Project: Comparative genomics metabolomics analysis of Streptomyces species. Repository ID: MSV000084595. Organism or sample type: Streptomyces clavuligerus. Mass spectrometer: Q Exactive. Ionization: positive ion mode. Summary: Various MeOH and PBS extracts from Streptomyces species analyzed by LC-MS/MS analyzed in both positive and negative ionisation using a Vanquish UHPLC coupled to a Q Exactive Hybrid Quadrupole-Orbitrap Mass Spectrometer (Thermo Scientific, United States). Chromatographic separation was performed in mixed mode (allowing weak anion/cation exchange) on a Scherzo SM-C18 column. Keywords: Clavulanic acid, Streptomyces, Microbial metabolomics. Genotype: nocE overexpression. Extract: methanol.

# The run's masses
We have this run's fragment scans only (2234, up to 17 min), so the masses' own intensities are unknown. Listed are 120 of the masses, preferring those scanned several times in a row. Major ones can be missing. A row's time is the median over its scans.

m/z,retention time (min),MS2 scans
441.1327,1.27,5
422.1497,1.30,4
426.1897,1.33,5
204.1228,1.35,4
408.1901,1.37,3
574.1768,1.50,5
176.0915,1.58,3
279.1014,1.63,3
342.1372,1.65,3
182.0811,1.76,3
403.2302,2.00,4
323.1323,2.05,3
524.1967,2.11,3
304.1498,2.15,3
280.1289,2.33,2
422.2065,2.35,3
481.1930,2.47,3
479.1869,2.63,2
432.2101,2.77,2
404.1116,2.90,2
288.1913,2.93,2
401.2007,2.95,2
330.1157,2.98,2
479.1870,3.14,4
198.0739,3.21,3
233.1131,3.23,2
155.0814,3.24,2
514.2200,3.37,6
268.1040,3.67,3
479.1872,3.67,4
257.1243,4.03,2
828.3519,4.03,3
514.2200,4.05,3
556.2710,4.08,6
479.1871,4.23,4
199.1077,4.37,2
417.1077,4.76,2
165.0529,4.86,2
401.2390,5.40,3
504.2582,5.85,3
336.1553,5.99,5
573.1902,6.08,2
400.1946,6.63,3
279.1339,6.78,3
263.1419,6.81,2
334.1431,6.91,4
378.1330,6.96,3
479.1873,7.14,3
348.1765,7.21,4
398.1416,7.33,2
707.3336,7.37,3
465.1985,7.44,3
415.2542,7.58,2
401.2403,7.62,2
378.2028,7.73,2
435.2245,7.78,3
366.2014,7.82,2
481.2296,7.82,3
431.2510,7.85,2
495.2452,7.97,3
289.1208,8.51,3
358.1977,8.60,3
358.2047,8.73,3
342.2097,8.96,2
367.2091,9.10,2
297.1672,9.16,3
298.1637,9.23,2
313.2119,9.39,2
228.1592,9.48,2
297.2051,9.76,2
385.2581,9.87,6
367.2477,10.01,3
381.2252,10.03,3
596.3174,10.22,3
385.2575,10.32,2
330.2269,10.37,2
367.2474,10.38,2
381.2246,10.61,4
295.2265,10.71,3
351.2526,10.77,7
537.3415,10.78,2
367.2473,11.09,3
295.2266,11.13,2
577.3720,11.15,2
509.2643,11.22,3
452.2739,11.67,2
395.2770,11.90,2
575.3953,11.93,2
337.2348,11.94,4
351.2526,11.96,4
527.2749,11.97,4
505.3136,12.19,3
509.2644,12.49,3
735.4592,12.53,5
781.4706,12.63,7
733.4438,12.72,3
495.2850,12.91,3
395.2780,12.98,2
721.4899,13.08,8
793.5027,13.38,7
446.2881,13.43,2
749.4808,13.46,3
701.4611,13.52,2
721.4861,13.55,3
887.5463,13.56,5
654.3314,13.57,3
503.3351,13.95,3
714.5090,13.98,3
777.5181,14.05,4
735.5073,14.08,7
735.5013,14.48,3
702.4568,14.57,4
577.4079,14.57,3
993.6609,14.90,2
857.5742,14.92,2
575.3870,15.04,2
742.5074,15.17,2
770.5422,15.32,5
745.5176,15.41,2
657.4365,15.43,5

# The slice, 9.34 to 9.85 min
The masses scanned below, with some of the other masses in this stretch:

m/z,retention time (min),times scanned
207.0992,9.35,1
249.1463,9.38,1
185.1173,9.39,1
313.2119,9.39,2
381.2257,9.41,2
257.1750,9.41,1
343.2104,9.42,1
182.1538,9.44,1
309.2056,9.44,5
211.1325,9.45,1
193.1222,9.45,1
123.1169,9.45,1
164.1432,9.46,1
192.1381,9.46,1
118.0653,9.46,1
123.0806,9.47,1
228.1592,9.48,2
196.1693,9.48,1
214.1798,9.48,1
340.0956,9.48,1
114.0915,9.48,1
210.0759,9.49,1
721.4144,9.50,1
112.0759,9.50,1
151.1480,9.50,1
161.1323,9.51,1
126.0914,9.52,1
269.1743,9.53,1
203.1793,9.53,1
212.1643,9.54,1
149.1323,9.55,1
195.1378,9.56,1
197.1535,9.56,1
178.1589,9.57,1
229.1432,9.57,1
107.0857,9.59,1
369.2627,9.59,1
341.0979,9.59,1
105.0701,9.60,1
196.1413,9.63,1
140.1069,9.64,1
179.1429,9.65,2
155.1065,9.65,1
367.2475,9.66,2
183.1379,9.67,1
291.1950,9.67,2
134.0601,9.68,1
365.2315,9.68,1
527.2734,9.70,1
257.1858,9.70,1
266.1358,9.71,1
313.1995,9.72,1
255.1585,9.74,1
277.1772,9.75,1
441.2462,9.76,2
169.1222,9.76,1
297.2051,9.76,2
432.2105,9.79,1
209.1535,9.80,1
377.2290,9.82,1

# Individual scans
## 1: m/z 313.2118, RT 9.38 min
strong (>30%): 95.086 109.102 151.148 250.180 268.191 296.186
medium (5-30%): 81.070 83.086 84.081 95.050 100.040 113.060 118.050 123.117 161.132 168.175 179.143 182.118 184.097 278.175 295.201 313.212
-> Ion formula C16H29N2O4+; adduct and structure open. Estimated probability 0.99.
Peak formulas, by exact mass:
  m/z 81.070 C6H9+
  m/z 83.086 C6H11+
  m/z 84.081 C5H10N+
  m/z 95.050 C6H7O+
  m/z 95.086 C7H11+
  m/z 100.040 C4H6NO2+
  m/z 109.102 C8H13+
  m/z 113.060 C6H9O2+
  m/z 118.050 C4H8NO3+
  m/z 123.117 C9H15+
  m/z 151.148 C11H19+
  m/z 161.132 C12H17+
  m/z 168.175 C11H22N+
  m/z 179.143 C12H19O+
  m/z 182.118 C10H16NO2+
  m/z 184.097 C9H14NO3+
  m/z 250.180 C15H24NO2+ (CH5NO2 lost)
  m/z 268.191 C15H26NO3+ (CH3NO lost)
  m/z 278.175 C16H24NO3+ (H2O + NH3 lost)
  m/z 295.201 C16H27N2O3+ (H2O lost)
  m/z 296.186 C16H26NO4+ (NH3 lost)
  m/z 313.212 precursor

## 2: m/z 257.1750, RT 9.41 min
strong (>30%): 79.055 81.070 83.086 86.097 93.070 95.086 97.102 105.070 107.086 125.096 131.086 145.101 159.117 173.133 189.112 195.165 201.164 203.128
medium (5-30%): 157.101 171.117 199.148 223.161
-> Precursor loses C5H8 to 189.112. By mass alone: 125.096 C8H13O+, 107.086 C8H11+, 97.102 C7H13+, 95.086 C7H11+, 93.070 C7H9+, 86.097 C5H12N+, 83.086 C6H11+, 81.070 C6H9+, 79.055 C6H7+. No confident formula. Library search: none.

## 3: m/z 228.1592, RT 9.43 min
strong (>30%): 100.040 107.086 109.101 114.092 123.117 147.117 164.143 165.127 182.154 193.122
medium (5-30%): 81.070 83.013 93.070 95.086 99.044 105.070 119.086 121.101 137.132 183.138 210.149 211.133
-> Ion formula C12H22NO3+; adduct and structure open. Estimated probability 1.00.
Peak formulas, by exact mass:
  m/z 81.070 C6H9+
  m/z 83.013 C4H3O2+
  m/z 93.070 C7H9+
  m/z 95.086 C7H11+
  m/z 99.044 C5H7O2+
  m/z 100.040 C4H6NO2+
  m/z 105.070 C8H9+
  m/z 107.086 C8H11+
  m/z 109.101 C8H13+
  m/z 114.092 C6H12NO+
  m/z 119.086 C9H11+
  m/z 121.101 C9H13+
  m/z 123.117 C9H15+
  m/z 137.132 C10H17+ (C2H5NO3 lost)
  m/z 147.117 C11H15+
  m/z 164.143 C11H18N+ (CH2O2 + H2O lost)
  m/z 165.127 C11H17O+ (CH5NO2 lost)
  m/z 182.154 C11H20NO+ (CH2O2 lost)
  m/z 183.138 C11H19O2+ (CH3NO lost)
  m/z 193.122 C12H17O2+ (H2O + NH3 lost)
  m/z 210.149 C12H20NO2+ (H2O lost)
  m/z 211.133 C12H19O3+ (NH3 lost)

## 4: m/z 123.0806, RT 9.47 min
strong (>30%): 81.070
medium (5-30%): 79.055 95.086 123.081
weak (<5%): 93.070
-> Ion formula C8H11O+; adduct and structure open. Estimated probability 1.00.
Peak formulas, by exact mass:
  m/z 79.055 C6H7+ (C2H4O lost)
  m/z 81.070 C6H9+ (C2H2O lost)
  m/z 95.086 C7H11+ (CO lost)
  m/z 123.081 precursor

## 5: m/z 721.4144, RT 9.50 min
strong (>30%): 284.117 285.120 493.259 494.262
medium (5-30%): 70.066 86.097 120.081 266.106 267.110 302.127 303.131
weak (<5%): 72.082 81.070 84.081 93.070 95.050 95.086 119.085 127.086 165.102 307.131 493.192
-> By mass alone: 120.081 C8H10N+, 86.097 C5H12N+. No confident formula. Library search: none.

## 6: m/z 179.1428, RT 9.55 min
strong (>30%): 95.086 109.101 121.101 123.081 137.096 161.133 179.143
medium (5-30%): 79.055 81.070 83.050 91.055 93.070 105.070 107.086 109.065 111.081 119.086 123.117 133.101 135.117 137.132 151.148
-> Ion formula C12H19O+; adduct and structure open. Estimated probability 1.00.
Peak formulas, by exact mass:
  m/z 79.055 C6H7+
  m/z 81.070 C6H9+ (C6H10O lost)
  m/z 83.050 C5H7O+ (C7H12 lost)
  m/z 91.055 C7H7+ (C5H12O lost)
  m/z 93.070 C7H9+ (C5H10O lost)
  m/z 95.086 C7H11+ (C5H8O lost)
  m/z 105.070 C8H9+ (C4H10O lost)
  m/z 107.086 C8H11+ (C4H8O lost)
  m/z 109.065 C7H9O+ (C5H10 lost)
  m/z 109.101 C8H13+ (C4H6O lost)
  m/z 111.081 C7H11O+ (C5H8 lost)
  m/z 119.086 C9H11+ (C3H8O lost)
  m/z 121.101 C9H13+ (C3H6O lost)
  m/z 123.081 C8H11O+ (C4H8 lost)
  m/z 123.117 C9H15+ (C3H4O lost)
  m/z 133.101 C10H13+ (C2H6O lost)
  m/z 135.117 C10H15+ (C2H4O lost)
  m/z 137.096 C9H13O+ (C3H6 lost)
  m/z 137.132 C10H17+ (C2H2O lost)
  m/z 151.148 C11H19+ (CO lost)
  m/z 161.133 C12H17+ (H2O lost)
  m/z 179.143 precursor

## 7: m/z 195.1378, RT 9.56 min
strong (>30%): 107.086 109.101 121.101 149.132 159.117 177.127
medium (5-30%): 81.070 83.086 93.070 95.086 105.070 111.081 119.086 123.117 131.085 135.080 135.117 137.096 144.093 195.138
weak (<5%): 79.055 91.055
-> Ion formula C12H19O2+; adduct and structure open. Estimated probability 1.00.
Peak formulas, by exact mass:
  m/z 79.055 C6H7+
  m/z 81.070 C6H9+
  m/z 83.086 C6H11+
  m/z 91.055 C7H7+
  m/z 93.070 C7H9+
  m/z 95.086 C7H11+
  m/z 105.070 C8H9+ (C4H10O2 lost)
  m/z 107.086 C8H11+ (C4H8O2 lost)
  m/z 109.101 C8H13+ (C4H6O2 lost)
  m/z 111.081 C7H11O+ (C5H8O lost)
  m/z 119.086 C9H11+ (C3H8O2 lost)
  m/z 121.101 C9H13+ (C3H6O2 lost)
  m/z 123.117 C9H15+ (C3H4O2 lost)
  m/z 131.085 C10H11+
  m/z 135.080 C9H11O+ (C3H8O lost)
  m/z 135.117 C10H15+ (C2H4O2 lost)
  m/z 137.096 C9H13O+ (C3H6O lost)
  m/z 149.132 C11H17+ (CH2O2 lost)
  m/z 159.117 C12H15+ (2 H2O lost)
  m/z 177.127 C12H17O+ (H2O lost)
  m/z 195.138 precursor

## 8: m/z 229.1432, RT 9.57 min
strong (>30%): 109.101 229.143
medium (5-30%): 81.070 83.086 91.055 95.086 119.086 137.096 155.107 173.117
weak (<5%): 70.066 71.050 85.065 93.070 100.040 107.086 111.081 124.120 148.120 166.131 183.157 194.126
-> C12H21O4+; most likely C12H20O4 as [M+H]+. No structure assigned. Estimated probability 0.91.
Peak formulas, by exact mass:
  m/z 81.070 C6H9+
  m/z 83.086 C6H11+
  m/z 91.055 C7H7+
  m/z 95.086 C7H11+
  m/z 109.101 C8H13+
  m/z 119.086 C9H11+
  m/z 137.096 C9H13O+ (C3H8O3 lost)
  m/z 155.107 C9H15O2+ (C3H6O2 lost)
  m/z 173.117 C9H17O3+ (C3H4O lost)
  m/z 229.143 precursor

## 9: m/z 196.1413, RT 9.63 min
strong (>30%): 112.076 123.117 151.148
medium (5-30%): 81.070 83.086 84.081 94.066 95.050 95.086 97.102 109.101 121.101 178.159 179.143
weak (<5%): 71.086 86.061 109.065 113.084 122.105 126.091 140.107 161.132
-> By mass alone: 97.102 C7H13+, 84.081 C5H10N+, 83.086 C6H11+. No confident formula. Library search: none.

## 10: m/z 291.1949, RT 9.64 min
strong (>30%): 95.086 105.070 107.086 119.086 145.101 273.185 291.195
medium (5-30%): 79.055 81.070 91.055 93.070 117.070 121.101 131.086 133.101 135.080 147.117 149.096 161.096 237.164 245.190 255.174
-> Level 3: related to the [M+H-H2O]+ ion of FA 18:4+1O, CCC=CCC1C(=O)C=CC1CCCCCCCC(=O)O, with +O (+15.9949 Da). Ion formula C18H27O3+. Reads as an extra oxygen (hydroxylated or oxidized form). The formula is firmer than the structure.
Peak formulas, by exact mass:
  m/z 79.055 C6H7+
  m/z 81.070 C6H9+
  m/z 91.055 C7H7+
  m/z 93.070 C7H9+
  m/z 95.086 C7H11+
  m/z 105.070 C8H9+
  m/z 107.086 C8H11+
  m/z 117.070 C9H9+
  m/z 119.086 C9H11+
  m/z 121.101 C9H13+
  m/z 131.086 C10H11+
  m/z 133.101 C10H13+
  m/z 135.080 C9H11O+
  m/z 145.101 C11H13+
  m/z 147.117 C11H15+
  m/z 149.096 C10H13O+
  m/z 161.096 C11H13O+
  m/z 255.174 C18H23O+ (2 H2O lost)
  m/z 273.185 C18H25O2+ (H2O lost)
  m/z 291.195 precursor

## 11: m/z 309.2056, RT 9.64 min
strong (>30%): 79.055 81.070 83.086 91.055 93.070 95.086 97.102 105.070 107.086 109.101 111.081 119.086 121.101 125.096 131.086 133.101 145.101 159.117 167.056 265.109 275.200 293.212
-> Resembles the [M+H-H2O]+ spectrum of FA 18:3;O2 (m/z 293.2111); the precursor differs by +O. That gives C18H29O4+. Most simply an extra oxygen (hydroxylated or oxidized form), position undetermined. The scaffold is a hypothesis.
Peak formulas, by exact mass:
  m/z 79.055 C6H7+
  m/z 81.070 C6H9+
  m/z 83.086 C6H11+
  m/z 91.055 C7H7+
  m/z 93.070 C7H9+
  m/z 95.086 C7H11+
  m/z 97.102 C7H13+
  m/z 105.070 C8H9+
  m/z 107.086 C8H11+
  m/z 109.101 C8H13+
  m/z 111.081 C7H11O+
  m/z 119.086 C9H11+
  m/z 121.101 C9H13+
  m/z 125.096 C8H13O+
  m/z 131.086 C10H11+
  m/z 133.101 C10H13+
  m/z 145.101 C11H13+
  m/z 159.117 C12H15+

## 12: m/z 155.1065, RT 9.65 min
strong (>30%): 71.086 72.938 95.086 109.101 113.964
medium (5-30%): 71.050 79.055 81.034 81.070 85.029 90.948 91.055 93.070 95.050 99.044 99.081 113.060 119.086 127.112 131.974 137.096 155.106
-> Ion formula C9H15O2+; adduct and structure open. Estimated probability 1.00.
Ranked candidates:
  5-pentyl-3H-furan-2-one, CCCCCC1=CCC(=O)O1 as [M+H]+ (8%)
  4-oxononanoic acid, CCCCCC(=O)CCC(=O)O as [M+H-H2O]+ (6%)
  other (86%)
Peak formulas, by exact mass:
  m/z 71.050 C4H7O+ (C5H8O lost)
  m/z 71.086 C5H11+ (C4H4O2 lost)
  m/z 79.055 C6H7+ (C3H8O2 lost)
  m/z 81.034 C5H5O+ (C4H10O lost)
  m/z 81.070 C6H9+ (C3H6O2 lost)
  m/z 85.029 C4H5O2+ (C5H10 lost)
  m/z 91.055 C7H7+
  m/z 93.070 C7H9+ (C2H6O2 lost)
  m/z 95.050 C6H7O+ (C3H8O lost)
  m/z 95.086 C7H11+ (C2H4O2 lost)
  m/z 99.044 C5H7O2+ (C4H8 lost)
  m/z 99.081 C6H11O+ (C3H4O lost)
  m/z 109.101 C8H13+ (CH2O2 lost)
  m/z 113.060 C6H9O2+ (C3H6 lost)
  m/z 119.086 C9H11+ (2 H2O lost)
  m/z 127.112 C8H15O+ (CO lost)
  m/z 137.096 C9H13O+ (H2O lost)
  m/z 155.106 precursor

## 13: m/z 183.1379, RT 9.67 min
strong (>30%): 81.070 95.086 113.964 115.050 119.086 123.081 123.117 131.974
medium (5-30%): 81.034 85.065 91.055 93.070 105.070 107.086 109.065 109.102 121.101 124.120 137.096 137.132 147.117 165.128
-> Precursor loses H2O to 165.128, CH2O2 to 137.132, C2H6O to 137.096, C2H4O2 to 123.117. By mass alone: 165.128 C11H17O+, 137.132 C10H17+, 137.096 C9H13O+, 123.117 C9H15+, 123.081 C8H11O+, 121.101 C9H13+, 109.102 C8H13+, 109.065 C7H9O+, 107.086 C8H11+, 95.086 C7H11+, 93.070 C7H9+, 85.065 C5H9O+, 81.070 C6H9+, 81.034 C5H5O+. No confident formula. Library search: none.

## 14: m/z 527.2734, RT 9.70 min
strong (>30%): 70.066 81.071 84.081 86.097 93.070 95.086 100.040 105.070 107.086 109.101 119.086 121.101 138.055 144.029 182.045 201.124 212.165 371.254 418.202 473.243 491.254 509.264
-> Precursor loses H2O to 509.264, 2 H2O to 491.254, 3 H2O to 473.243. By mass alone: 144.029 C5H6NO4+, 138.055 C7H8NO2+, 121.101 C9H13+, 119.086 C9H11+, 109.101 C8H13+, 107.086 C8H11+, 105.070 C8H9+, 100.040 C4H6NO2+, 95.086 C7H11+, 93.070 C7H9+, 86.097 C5H12N+, 84.081 C5H10N+, 81.071 C6H9+, 70.066 C4H8N+. Candidate ion formulas, none certain: C29H39N2O7+ 0.27. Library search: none.

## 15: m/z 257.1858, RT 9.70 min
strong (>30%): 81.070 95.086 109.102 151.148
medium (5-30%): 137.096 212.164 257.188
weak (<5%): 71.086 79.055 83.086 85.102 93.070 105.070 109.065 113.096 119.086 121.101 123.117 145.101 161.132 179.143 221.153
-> C13H25N2O3+; most likely C13H24N2O3 as [M+H]+. No structure assigned. This scan alone may not settle the call. Estimated probability 0.88.
Peak formulas, by exact mass:
  m/z 81.070 C6H9+
  m/z 95.086 C7H11+
  m/z 109.065 C7H9O+
  m/z 109.102 C8H13+
  m/z 119.086 C9H11+
  m/z 137.096 C9H13O+
  m/z 151.148 C11H19+
  m/z 212.164 C12H22NO2+ (CH3NO lost)
  m/z 257.188 precursor

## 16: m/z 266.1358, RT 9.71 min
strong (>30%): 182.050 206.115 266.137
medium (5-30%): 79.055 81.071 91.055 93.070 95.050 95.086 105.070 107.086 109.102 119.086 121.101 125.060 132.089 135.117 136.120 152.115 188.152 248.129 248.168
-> Precursor loses C2H4O2 to 206.115. By mass alone: 135.117 C10H15+, 125.060 C7H9O2+, 121.101 C9H13+, 109.102 C8H13+, 107.086 C8H11+, 95.086 C7H11+, 95.050 C6H7O+, 93.070 C7H9+, 81.071 C6H9+, 79.055 C6H7+. No confident formula. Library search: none.

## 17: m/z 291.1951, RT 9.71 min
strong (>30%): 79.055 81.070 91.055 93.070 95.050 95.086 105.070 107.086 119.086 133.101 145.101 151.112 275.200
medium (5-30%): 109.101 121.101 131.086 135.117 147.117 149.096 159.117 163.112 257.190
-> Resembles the [M+H-2H2O]+ spectrum of FA 18:2;O3 (m/z 293.2111); the precursor differs by -H2. Ion formula C18H27O3+. The scaffold is a hypothesis.
Peak formulas, by exact mass:
  m/z 79.055 C6H7+
  m/z 81.070 C6H9+
  m/z 91.055 C7H7+
  m/z 93.070 C7H9+
  m/z 95.050 C6H7O+
  m/z 95.086 C7H11+
  m/z 105.070 C8H9+
  m/z 107.086 C8H11+
  m/z 109.101 C8H13+
  m/z 119.086 C9H11+
  m/z 121.101 C9H13+
  m/z 131.086 C10H11+
  m/z 133.101 C10H13+
  m/z 135.117 C10H15+
  m/z 145.101 C11H13+
  m/z 147.117 C11H15+
  m/z 149.096 C10H13O+
  m/z 151.112 C10H15O+
  m/z 159.117 C12H15+
  m/z 163.112 C11H15O+

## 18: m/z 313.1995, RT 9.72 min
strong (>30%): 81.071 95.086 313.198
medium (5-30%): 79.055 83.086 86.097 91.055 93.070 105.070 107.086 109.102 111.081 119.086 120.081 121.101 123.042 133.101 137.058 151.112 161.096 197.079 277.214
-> By mass alone: 151.112 C10H15O+, 133.101 C10H13+, 121.101 C9H13+, 120.081 C8H10N+, 119.086 C9H11+, 111.081 C7H11O+, 109.102 C8H13+, 107.086 C8H11+, 105.070 C8H9+, 95.086 C7H11+, 93.070 C7H9+, 91.055 C7H7+, 86.097 C5H12N+, 83.086 C6H11+, 81.071 C6H9+, 79.055 C6H7+. No confident formula. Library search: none.

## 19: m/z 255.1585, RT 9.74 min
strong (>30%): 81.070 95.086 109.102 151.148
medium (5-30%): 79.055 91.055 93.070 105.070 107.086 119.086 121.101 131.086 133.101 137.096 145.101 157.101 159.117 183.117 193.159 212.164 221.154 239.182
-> Best ion formula, uncertain: C14H23O4+. Estimated probability 0.90.
Peak formulas, by exact mass:
  m/z 79.055 C6H7+
  m/z 81.070 C6H9+
  m/z 91.055 C7H7+
  m/z 93.070 C7H9+
  m/z 95.086 C7H11+
  m/z 105.070 C8H9+
  m/z 107.086 C8H11+
  m/z 109.102 C8H13+
  m/z 119.086 C9H11+
  m/z 121.101 C9H13+
  m/z 131.086 C10H11+
  m/z 133.101 C10H13+
  m/z 137.096 C9H13O+
  m/z 145.101 C11H13+
  m/z 151.148 C11H19+
  m/z 157.101 C12H13+
  m/z 159.117 C12H15+
  m/z 183.117 C14H15+
  m/z 193.159 C13H21O+ (CH2O3 lost)

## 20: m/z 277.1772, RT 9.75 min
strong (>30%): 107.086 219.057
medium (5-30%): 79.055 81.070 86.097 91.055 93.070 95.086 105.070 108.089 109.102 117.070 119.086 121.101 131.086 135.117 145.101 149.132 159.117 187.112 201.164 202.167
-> By mass alone: 149.132 C11H17+, 135.117 C10H15+, 121.101 C9H13+, 109.102 C8H13+, 107.086 C8H11+, 95.086 C7H11+, 93.070 C7H9+, 86.097 C5H12N+, 81.070 C6H9+, 79.055 C6H7+. No confident formula. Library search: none.

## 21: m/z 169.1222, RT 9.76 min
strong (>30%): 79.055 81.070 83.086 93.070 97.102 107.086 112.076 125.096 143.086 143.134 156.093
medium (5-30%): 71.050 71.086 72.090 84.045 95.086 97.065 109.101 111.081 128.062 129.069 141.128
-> Ion formula C10H17O2+; adduct and structure open. Estimated probability 1.00.
Peak formulas, by exact mass:
  m/z 71.050 C4H7O+ (C6H10O lost)
  m/z 71.086 C5H11+ (C5H6O2 lost)
  m/z 79.055 C6H7+ (C4H10O2 lost)
  m/z 81.070 C6H9+ (C4H8O2 lost)
  m/z 83.086 C6H11+ (C4H6O2 lost)
  m/z 93.070 C7H9+ (C3H8O2 lost)
  m/z 95.086 C7H11+ (C3H6O2 lost)
  m/z 97.065 C6H9O+ (C4H8O lost)
  m/z 97.102 C7H13+ (C3H4O2 lost)
  m/z 107.086 C8H11+ (C2H6O2 lost)
  m/z 109.101 C8H13+ (C2H4O2 lost)
  m/z 111.081 C7H11O+ (C3H6O lost)
  m/z 125.096 C8H13O+ (C2H4O lost)
  m/z 141.128 C9H17O+ (CO lost)

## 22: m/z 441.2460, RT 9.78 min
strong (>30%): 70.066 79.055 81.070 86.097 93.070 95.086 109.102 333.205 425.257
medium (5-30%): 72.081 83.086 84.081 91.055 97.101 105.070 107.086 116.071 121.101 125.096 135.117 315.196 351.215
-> By mass alone: 135.117 C10H15+, 125.096 C8H13O+, 121.101 C9H13+, 116.071 C5H10NO2+, 109.102 C8H13+, 107.086 C8H11+, 105.070 C8H9+, 97.101 C7H13+, 95.086 C7H11+, 93.070 C7H9+, 91.055 C7H7+, 86.097 C5H12N+, 84.081 C5H10N+, 83.086 C6H11+, 81.070 C6H9+, 79.055 C6H7+, 72.081 C4H10N+, 70.066 C4H8N+. No confident formula. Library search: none.

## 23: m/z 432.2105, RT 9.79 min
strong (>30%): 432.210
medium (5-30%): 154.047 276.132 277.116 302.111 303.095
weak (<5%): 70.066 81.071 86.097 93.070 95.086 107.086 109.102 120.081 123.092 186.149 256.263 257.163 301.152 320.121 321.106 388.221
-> C20H31N3NaO6+; most likely C20H31N3O6 as [M+Na]+. No structure assigned. Estimated probability 0.81.
Peak formulas, by exact mass:
  m/z 70.066 C4H8N+
  m/z 81.071 C6H9+
  m/z 86.097 C5H12N+
  m/z 93.070 C7H9+
  m/z 95.086 C7H11+
  m/z 107.086 C8H11+
  m/z 109.102 C8H13+
  m/z 120.081 C8H10N+
  m/z 123.092 C7H11N2+
  m/z 154.047 C5H9NNaO3+
  m/z 186.149 C10H20NO2+
  m/z 257.163 C14H22N2NaO+
  m/z 276.132 C12H19N3NaO3+
  m/z 277.116 C12H18N2NaO4+
  m/z 301.152 C15H22N2NaO3+
  m/z 302.111 C13H17N3NaO4+
  m/z 303.095 C13H16N2NaO5+
  m/z 320.121 C13H19N3NaO5+
  m/z 321.106 C13H18N2NaO6+
  m/z 388.221 C19H31N3NaO4+ (CO2 lost)
  m/z 432.210 precursor

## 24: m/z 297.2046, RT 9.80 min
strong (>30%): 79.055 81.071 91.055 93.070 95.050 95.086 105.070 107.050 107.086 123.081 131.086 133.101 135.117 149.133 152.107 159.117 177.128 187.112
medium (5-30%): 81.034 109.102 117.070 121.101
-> By mass alone: 149.133 C11H17+, 135.117 C10H15+, 133.101 C10H13+, 123.081 C8H11O+, 121.101 C9H13+, 109.102 C8H13+, 107.086 C8H11+, 107.050 C7H7O+, 105.070 C8H9+, 95.086 C7H11+, 95.050 C6H7O+, 93.070 C7H9+, 91.055 C7H7+, 81.071 C6H9+, 81.034 C5H5O+, 79.055 C6H7+. No confident formula. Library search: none.

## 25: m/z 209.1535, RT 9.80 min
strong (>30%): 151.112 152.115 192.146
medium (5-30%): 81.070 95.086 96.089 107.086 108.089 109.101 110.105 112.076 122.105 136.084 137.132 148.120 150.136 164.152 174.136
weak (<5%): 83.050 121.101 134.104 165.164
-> C13H21O2+; most likely C13H20O2 as [M+H]+. No structure assigned. Much of the strong signal is not assigned to this ion.

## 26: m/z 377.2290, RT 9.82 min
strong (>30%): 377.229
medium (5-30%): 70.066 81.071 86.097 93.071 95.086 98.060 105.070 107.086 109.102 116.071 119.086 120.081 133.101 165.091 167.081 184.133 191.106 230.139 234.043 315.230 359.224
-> By mass alone: 167.081 C8H11N2O2+, 133.101 C10H13+, 120.081 C8H10N+, 119.086 C9H11+, 116.071 C5H10NO2+, 109.102 C8H13+, 107.086 C8H11+, 105.070 C8H9+, 98.060 C5H8NO+, 95.086 C7H11+, 93.071 C7H9+, 86.097 C5H12N+, 81.071 C6H9+, 70.066 C4H8N+. No confident formula. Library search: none.

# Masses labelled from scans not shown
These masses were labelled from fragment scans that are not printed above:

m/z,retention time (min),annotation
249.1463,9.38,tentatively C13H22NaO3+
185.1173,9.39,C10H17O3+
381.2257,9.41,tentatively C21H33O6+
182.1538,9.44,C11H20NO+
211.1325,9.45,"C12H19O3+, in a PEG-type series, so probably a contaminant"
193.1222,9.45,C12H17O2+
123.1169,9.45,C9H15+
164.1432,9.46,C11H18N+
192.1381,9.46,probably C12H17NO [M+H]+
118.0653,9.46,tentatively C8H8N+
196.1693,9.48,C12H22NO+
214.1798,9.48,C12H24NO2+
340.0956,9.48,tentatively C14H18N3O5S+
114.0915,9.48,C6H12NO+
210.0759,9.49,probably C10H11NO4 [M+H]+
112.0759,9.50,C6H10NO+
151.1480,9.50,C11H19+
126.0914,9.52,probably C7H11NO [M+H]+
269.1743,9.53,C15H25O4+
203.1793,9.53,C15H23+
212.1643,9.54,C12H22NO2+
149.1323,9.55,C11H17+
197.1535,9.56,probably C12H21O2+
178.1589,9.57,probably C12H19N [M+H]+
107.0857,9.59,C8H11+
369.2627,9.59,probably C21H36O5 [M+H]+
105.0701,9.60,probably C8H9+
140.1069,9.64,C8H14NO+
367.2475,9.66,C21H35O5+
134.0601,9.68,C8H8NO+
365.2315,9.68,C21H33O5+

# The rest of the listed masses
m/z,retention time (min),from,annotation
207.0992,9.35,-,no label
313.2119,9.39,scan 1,C16H29N2O4+
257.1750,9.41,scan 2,no label
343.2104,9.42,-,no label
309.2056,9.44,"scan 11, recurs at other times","C18H29O4+ (perhaps background, or a peak's tail)"
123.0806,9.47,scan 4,"C8H11O+, in a PEG-type series, so probably a contaminant"
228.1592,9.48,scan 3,C12H22NO3+
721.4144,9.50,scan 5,no label
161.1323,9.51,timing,probably [M+H-NH3]+ of the molecule that gives 178.1589 (C12H19N)
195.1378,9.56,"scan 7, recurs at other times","C12H19O2+ (perhaps background, or a peak's tail)"
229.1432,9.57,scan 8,probably C12H20O4 [M+H]+
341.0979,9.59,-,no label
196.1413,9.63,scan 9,no label
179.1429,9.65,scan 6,C12H19O+
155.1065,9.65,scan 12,C9H15O2+
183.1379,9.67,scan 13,no label
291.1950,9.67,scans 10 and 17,C18H27O3+
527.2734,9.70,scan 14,no label
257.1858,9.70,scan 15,probably C13H24N2O3 [M+H]+
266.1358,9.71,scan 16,no label
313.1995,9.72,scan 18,no label
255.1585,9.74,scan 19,"tentatively C14H23O4+, in a PEG-type series, so probably a contaminant"
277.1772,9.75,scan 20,no label
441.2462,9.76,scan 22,no label
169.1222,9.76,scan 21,C10H17O2+
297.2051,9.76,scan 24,no label
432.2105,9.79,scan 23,probably C20H31N3O6 [M+Na]+
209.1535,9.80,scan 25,probably C13H20O2 [M+H]+ (the spectrum may be mixed)
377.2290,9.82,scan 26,no label

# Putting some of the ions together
- At 9.57 min, 2 masses probably come from one molecule, C12H19N: 178.1589 [M+H]+ and 161.1323 [M+H-NH3]+.